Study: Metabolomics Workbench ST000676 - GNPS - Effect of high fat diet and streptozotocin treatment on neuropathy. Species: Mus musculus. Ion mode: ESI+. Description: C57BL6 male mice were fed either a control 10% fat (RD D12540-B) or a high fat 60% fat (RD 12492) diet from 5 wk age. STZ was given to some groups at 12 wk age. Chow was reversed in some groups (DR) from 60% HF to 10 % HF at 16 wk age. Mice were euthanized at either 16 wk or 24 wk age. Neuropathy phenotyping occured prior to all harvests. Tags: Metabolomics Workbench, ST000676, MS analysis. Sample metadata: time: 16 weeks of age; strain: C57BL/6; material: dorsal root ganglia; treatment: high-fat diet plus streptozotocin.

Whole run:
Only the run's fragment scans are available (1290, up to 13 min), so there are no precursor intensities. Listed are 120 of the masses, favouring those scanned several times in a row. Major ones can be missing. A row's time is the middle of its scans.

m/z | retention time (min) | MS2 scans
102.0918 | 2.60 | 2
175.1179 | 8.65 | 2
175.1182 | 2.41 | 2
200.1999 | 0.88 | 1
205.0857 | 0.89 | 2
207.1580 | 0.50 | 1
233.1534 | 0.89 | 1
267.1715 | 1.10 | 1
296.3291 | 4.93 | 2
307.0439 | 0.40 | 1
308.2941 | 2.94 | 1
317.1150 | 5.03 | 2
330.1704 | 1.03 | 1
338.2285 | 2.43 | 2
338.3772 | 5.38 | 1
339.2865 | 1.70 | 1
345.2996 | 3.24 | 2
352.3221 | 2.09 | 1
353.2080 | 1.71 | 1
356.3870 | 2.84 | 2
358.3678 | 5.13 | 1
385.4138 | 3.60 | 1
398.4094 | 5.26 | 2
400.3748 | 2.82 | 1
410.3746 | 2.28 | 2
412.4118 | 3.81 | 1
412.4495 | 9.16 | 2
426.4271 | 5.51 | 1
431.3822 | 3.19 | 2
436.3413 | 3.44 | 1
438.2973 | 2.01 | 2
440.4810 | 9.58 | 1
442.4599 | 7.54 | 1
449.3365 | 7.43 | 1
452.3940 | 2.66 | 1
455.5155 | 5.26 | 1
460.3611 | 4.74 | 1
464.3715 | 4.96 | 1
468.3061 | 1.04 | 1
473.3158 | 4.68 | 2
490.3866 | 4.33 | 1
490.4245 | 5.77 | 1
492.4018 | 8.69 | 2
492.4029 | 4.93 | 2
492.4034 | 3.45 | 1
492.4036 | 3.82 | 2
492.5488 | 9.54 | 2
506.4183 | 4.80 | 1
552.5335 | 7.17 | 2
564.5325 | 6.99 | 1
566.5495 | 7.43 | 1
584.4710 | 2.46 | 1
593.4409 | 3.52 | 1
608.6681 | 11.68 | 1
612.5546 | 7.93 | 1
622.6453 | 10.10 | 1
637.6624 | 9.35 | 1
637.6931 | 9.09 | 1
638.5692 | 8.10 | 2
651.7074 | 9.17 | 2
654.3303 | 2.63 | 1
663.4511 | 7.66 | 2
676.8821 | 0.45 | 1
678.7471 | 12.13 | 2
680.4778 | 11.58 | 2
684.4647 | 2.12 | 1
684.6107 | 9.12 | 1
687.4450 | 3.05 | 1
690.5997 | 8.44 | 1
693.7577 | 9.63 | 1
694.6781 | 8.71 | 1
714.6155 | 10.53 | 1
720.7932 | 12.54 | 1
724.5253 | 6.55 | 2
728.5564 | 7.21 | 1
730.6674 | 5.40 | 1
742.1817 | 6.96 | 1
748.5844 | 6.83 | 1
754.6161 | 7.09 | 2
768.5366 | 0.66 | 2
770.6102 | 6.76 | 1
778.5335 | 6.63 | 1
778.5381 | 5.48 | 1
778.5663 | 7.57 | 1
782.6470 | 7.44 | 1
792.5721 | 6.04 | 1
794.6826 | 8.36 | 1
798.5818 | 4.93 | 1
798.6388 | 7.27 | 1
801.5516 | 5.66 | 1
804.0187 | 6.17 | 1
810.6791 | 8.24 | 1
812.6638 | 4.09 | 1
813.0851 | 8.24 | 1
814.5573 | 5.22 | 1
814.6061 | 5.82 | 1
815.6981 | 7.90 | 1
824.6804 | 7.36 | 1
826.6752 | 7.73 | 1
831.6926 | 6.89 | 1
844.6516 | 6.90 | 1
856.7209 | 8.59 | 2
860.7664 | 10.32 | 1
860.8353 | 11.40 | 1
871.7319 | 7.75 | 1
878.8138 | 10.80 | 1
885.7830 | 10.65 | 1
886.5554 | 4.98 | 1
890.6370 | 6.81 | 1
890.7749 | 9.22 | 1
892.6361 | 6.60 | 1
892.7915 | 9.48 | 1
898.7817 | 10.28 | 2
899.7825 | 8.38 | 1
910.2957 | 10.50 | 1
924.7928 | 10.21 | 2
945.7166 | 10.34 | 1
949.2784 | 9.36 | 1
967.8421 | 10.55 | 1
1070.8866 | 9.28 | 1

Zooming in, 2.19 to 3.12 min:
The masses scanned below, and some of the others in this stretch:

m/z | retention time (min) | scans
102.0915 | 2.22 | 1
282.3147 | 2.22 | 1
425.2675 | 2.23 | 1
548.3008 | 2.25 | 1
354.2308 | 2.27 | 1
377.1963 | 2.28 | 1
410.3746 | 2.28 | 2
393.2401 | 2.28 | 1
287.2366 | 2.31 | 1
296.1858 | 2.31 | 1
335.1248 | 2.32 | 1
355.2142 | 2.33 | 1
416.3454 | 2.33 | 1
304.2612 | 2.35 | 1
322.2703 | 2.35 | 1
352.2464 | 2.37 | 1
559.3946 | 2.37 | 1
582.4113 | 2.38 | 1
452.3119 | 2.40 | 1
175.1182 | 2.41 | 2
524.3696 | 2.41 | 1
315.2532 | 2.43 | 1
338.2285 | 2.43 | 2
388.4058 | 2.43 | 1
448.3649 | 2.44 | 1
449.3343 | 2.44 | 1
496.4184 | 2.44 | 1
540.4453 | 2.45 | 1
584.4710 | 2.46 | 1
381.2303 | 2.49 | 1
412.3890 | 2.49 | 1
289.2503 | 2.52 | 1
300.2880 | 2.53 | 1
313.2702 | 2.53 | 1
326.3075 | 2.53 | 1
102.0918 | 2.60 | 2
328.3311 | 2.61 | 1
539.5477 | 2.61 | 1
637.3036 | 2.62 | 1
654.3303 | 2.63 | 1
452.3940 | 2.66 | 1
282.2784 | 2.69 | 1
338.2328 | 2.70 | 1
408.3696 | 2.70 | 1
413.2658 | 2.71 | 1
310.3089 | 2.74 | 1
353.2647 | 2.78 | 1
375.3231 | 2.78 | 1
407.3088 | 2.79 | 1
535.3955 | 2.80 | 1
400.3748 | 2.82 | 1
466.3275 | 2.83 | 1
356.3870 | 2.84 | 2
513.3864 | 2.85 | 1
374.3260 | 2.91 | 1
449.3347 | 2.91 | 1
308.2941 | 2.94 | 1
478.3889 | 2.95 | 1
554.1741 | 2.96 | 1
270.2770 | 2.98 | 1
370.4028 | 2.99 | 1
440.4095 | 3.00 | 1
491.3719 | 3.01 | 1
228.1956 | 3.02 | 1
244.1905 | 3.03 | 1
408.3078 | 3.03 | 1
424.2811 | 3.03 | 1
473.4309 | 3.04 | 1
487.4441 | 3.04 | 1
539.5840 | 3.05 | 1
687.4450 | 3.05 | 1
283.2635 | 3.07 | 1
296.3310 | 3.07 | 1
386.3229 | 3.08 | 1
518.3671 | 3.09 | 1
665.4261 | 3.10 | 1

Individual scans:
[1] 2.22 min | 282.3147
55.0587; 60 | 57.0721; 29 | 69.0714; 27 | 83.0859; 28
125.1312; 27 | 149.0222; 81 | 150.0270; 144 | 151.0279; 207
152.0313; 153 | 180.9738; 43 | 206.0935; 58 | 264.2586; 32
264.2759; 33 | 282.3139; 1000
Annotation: Low-mass fragments fit 83.0859 C6H11+. Formula: undetermined. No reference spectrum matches.

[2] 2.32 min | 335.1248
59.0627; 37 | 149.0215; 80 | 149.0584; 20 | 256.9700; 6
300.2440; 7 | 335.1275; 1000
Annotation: Best ion formula, uncertain: C19H20NaO4+. Confidence 0.64.

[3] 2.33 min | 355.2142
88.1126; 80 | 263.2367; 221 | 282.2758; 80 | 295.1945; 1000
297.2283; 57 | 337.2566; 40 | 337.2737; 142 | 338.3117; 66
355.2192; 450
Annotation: Losses from the precursor: C2H4O2 to 295.1945. Low-mass fragments fit 88.1126 C5H14N+. Formula: undetermined. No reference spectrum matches.

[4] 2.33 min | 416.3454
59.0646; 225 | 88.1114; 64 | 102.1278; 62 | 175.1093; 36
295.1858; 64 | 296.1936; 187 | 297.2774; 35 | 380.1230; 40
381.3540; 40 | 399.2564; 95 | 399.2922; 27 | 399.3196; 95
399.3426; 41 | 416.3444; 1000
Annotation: Losses from the precursor: NH3 to 399.3196. Low-mass fragments fit 102.1278 C6H16N+, 88.1114 C5H14N+. Formula: undetermined. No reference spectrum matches.

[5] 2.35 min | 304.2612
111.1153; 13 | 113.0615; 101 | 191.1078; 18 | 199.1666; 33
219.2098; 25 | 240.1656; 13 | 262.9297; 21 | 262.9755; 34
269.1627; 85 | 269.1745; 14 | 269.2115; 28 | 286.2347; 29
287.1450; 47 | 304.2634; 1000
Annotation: Formula: undetermined. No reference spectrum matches.

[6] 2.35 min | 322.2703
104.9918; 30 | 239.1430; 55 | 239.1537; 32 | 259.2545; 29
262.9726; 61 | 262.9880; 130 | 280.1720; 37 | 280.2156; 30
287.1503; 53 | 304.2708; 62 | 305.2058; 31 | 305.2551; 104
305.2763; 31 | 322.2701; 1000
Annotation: The ion is C18H37NNaO2+. This ion alone may not settle the call.

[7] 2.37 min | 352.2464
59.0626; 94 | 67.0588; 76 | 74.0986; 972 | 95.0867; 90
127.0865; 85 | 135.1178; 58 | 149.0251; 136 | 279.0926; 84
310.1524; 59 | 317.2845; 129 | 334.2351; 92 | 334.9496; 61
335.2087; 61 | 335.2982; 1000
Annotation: The ion is C20H34NO4+. A better scan would help confirm this.

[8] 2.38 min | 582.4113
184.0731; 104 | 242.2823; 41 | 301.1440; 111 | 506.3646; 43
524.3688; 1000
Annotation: Candidate ion formulas, none certain: C29H61NO8P+ 0.48. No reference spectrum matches.

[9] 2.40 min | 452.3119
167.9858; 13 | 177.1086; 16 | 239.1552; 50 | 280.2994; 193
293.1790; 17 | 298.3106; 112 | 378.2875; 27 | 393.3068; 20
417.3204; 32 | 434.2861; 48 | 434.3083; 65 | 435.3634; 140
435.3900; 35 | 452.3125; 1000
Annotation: Best ion formula, uncertain: C22H47NO6P+. Confidence 0.84.

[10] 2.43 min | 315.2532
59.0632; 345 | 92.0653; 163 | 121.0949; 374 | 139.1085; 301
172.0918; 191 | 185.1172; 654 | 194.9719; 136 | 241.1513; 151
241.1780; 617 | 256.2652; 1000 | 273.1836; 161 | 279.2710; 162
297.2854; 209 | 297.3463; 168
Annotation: The ion is C18H35O4+. A better scan would help confirm this.

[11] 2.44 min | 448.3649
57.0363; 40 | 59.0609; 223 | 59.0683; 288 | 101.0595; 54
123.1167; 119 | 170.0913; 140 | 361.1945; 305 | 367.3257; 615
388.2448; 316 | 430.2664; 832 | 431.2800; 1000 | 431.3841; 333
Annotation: Low-mass fragments fit 123.1167 C9H15+, 59.0609 C2H7N2+. Formula: undetermined. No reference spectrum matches.

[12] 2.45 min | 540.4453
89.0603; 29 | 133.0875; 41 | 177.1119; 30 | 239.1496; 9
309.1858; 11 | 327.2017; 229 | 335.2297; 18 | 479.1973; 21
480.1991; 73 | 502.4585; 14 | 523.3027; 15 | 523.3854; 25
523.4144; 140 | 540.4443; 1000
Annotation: Tentatively CCCCCCCCCCCCCCOCCOCCOCCOCCOCCOCCOCCO or a related isomer (C28H58O8, [M+NH4]+). Confidence 0.56. Class: Organooxygen compounds. A better scan would help confirm this.

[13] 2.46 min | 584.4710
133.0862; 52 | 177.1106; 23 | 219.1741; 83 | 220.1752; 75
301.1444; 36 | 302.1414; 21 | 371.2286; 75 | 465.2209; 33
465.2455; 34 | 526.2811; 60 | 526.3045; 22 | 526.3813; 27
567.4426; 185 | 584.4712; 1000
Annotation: Best ion formula, uncertain: C30H66NO9+.

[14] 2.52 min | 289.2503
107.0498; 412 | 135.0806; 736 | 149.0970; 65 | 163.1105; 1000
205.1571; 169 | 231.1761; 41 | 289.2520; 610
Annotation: Formula: undetermined. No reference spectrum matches.

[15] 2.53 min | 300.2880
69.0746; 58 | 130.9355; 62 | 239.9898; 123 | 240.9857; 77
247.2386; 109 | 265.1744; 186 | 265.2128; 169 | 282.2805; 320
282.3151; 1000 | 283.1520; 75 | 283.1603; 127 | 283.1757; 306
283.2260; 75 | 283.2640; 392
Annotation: Best ion formula, uncertain: C18H38NO2+.

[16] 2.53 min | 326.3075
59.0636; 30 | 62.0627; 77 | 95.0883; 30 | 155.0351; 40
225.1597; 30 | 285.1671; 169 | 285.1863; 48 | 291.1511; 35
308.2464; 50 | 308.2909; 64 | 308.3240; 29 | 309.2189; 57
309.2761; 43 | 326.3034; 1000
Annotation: Formula: undetermined. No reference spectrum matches.

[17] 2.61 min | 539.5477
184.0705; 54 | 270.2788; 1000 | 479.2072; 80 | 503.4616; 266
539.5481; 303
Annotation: Possibly a dimer of the ion at 270.2788. Candidate ion formulas, none certain: C34H71N2O2+ 0.19. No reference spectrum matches.

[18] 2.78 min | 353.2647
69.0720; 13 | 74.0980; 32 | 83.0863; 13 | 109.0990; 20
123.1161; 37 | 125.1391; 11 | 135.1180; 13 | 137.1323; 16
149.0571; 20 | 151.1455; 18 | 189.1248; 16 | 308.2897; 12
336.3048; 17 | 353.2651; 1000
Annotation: The ion is C19H38NaO4+. This ion alone may not settle the call.

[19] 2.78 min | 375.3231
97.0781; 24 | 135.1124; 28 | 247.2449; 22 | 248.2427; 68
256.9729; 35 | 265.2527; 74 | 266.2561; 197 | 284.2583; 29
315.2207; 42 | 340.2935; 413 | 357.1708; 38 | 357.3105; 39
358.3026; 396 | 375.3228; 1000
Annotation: Best ion formula, uncertain: C23H44NaO2+. This ion alone may not settle the call.

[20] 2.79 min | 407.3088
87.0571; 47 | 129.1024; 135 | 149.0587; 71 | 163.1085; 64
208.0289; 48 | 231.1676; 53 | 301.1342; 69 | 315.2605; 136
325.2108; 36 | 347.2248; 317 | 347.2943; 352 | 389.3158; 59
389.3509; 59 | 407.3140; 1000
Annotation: Low-mass fragments fit 129.1024 C6H13N2O+. Formula: undetermined. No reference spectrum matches.

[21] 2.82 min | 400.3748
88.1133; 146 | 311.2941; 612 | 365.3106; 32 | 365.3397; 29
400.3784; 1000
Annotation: Best ion formula, uncertain: C24H50NO3+. A better scan would help confirm this. Confidence 0.71.

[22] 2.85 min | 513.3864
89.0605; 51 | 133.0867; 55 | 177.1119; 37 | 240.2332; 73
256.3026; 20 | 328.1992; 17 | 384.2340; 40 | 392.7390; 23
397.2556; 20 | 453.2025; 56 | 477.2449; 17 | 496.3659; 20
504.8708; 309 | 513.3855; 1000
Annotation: Low-mass fragments fit 133.0867 C6H13O3+, 89.0605 C4H9O2+. Formula: undetermined. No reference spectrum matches.

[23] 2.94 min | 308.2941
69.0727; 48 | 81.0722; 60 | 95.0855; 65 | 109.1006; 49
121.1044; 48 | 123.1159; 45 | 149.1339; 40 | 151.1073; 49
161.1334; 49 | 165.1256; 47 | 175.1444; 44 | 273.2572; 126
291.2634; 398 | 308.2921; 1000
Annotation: Losses from the precursor: H2O + NH3 to 273.2572. Low-mass fragments fit 123.1159 C9H15+, 109.1006 C8H13+, 95.0855 C7H11+. Formula: undetermined. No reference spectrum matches.

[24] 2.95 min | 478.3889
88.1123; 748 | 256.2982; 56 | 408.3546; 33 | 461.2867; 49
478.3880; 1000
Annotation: The ion is C29H52NO4+. A better scan would help confirm this. Confidence 0.92.

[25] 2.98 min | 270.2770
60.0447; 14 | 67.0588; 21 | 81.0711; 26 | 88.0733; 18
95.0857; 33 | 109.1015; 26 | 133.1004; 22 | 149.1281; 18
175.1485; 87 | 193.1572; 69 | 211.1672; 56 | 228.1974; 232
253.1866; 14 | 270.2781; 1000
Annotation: Low-mass fragments fit 60.0447 C2H6NO+. Formula: undetermined. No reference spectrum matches.

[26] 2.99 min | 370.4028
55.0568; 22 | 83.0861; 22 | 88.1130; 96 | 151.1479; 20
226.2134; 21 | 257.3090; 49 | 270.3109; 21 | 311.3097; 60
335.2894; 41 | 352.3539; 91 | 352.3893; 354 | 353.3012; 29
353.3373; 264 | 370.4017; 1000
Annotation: Low-mass fragments fit 151.1479 C11H19+, 88.1130 C5H14N+, 83.0861 C6H11+. Formula: undetermined. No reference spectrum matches.

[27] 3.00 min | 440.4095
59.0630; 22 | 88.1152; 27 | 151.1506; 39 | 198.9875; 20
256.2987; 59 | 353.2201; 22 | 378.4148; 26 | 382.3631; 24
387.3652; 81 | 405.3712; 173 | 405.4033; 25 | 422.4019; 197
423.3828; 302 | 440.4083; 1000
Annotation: Losses from the precursor: NH3 to 423.3828, H2O to 422.4019. Best ion formula, uncertain: C27H54NO3+. A better scan would help confirm this. Confidence 0.69.

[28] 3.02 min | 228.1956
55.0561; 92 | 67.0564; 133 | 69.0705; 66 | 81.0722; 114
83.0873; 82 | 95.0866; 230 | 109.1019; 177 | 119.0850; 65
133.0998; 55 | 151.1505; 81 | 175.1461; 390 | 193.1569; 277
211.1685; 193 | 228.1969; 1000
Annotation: The ion is C13H26NO2+. A better scan would help confirm this.

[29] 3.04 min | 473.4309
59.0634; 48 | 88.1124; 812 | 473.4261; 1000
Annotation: Low-mass fragments fit 88.1124 C5H14N+. Candidate ion formulas, none certain: C27H57N2O4+ 0.15. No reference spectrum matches.

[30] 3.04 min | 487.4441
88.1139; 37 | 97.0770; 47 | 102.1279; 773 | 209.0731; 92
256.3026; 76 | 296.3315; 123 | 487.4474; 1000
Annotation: Low-mass fragments fit 102.1279 C6H16N+. Candidate ion formulas, none certain: C28H59N2O4+ 0.20. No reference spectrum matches.

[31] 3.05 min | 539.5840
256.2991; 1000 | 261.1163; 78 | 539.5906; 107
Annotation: Candidate ion formulas, none certain: C35H75N2O+ 0.21. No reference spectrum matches.

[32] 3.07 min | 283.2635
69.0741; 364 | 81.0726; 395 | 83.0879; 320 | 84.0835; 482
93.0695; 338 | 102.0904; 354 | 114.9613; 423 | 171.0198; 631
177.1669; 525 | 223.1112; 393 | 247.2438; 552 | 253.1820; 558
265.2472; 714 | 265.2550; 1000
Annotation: Losses from the precursor: H2O to 265.2550, 2 H2O to 247.2438. The ion is C18H35O2+. A better scan would help confirm this.

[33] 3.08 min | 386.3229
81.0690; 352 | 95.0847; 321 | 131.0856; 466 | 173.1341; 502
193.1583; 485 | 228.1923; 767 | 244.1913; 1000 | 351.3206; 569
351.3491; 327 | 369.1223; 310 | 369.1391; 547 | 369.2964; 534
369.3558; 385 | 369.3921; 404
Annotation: Losses from the precursor: NH3 to 369.2964. Best ion formula, uncertain: C22H44NO4+. A better scan would help confirm this.

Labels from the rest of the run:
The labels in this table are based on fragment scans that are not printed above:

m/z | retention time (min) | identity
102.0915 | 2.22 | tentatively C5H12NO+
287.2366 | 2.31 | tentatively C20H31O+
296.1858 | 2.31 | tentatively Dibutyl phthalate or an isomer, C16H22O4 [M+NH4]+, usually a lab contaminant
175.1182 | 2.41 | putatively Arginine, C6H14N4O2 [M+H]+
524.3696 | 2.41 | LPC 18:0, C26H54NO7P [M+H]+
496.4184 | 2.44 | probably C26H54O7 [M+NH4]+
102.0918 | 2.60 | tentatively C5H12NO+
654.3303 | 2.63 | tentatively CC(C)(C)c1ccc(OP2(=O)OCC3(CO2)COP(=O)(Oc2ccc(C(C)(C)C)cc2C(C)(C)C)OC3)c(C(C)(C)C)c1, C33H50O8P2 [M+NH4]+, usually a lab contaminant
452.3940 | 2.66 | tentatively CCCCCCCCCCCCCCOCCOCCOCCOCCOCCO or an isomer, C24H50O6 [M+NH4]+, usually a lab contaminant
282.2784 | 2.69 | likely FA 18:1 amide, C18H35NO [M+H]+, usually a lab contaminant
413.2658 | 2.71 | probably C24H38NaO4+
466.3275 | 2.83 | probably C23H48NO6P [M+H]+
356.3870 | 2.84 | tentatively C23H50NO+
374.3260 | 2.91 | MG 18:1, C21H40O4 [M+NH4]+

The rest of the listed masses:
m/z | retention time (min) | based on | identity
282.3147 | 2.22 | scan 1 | no label
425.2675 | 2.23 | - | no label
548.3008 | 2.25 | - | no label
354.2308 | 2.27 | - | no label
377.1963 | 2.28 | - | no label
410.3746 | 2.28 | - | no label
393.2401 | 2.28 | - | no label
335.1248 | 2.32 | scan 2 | tentatively C19H20NaO4+
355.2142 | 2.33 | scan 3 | no label
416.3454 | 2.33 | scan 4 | no label
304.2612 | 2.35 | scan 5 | no label
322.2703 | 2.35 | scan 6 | probably C18H37NNaO2+
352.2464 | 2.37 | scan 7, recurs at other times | probably C20H34NO4+ (perhaps background, or a peak's tail)
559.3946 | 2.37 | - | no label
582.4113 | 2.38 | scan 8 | no label
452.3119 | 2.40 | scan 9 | tentatively C22H47NO6P+
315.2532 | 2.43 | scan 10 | probably C18H35O4+
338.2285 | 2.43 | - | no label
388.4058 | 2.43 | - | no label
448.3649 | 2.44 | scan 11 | no label
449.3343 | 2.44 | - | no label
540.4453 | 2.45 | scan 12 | tentatively CCCCCCCCCCCCCCOCCOCCOCCOCCOCCOCCOCCO or an isomer, C28H58O8 [M+NH4]+, usually a lab contaminant
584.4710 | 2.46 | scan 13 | tentatively C30H66NO9+
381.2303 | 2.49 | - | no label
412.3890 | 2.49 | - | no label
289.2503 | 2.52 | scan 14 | no label
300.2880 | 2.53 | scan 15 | tentatively C18H38NO2+
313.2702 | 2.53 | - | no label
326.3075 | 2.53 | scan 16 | no label
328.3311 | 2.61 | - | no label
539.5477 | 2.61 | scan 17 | no label
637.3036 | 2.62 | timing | probably [M+H]+ of the molecule that gives 654.3303 (C33H50O8P2), usually a lab contaminant
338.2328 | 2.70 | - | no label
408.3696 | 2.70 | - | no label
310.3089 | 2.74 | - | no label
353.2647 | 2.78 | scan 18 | probably C19H38NaO4+
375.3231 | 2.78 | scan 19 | tentatively C23H44NaO2+
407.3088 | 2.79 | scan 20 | no label
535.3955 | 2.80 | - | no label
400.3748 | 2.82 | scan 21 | tentatively C24H50NO3+
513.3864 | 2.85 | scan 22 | no label
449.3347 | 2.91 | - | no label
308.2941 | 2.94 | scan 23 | no label
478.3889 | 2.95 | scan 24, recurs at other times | probably C29H52NO4+ (perhaps background, or a peak's tail)
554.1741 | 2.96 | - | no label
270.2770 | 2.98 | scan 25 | no label
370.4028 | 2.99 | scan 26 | no label
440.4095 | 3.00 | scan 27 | tentatively C27H54NO3+
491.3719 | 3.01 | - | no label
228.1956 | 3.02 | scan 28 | probably C13H26NO2+
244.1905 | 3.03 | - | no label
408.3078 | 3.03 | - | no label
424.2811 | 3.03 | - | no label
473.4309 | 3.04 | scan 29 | no label
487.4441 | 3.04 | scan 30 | no label
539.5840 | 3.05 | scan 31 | no label
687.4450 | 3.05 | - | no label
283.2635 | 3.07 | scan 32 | probably C18H35O2+
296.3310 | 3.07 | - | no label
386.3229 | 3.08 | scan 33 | tentatively C22H44NO4+
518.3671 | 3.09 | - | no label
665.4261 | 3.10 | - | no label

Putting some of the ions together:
- At 2.63 min, 2 masses probably come from one molecule, tentatively CC(C)(C)c1ccc(OP2(=O)OCC3(CO2)COP(=O)(Oc2ccc(C(C)(C)C)cc2C(C)(C)C)OC3)c(C(C)(C)C)c1 (C33H50O8P2), usually a lab contaminant: 654.3303 [M+NH4]+ and 637.3036 [M+H]+.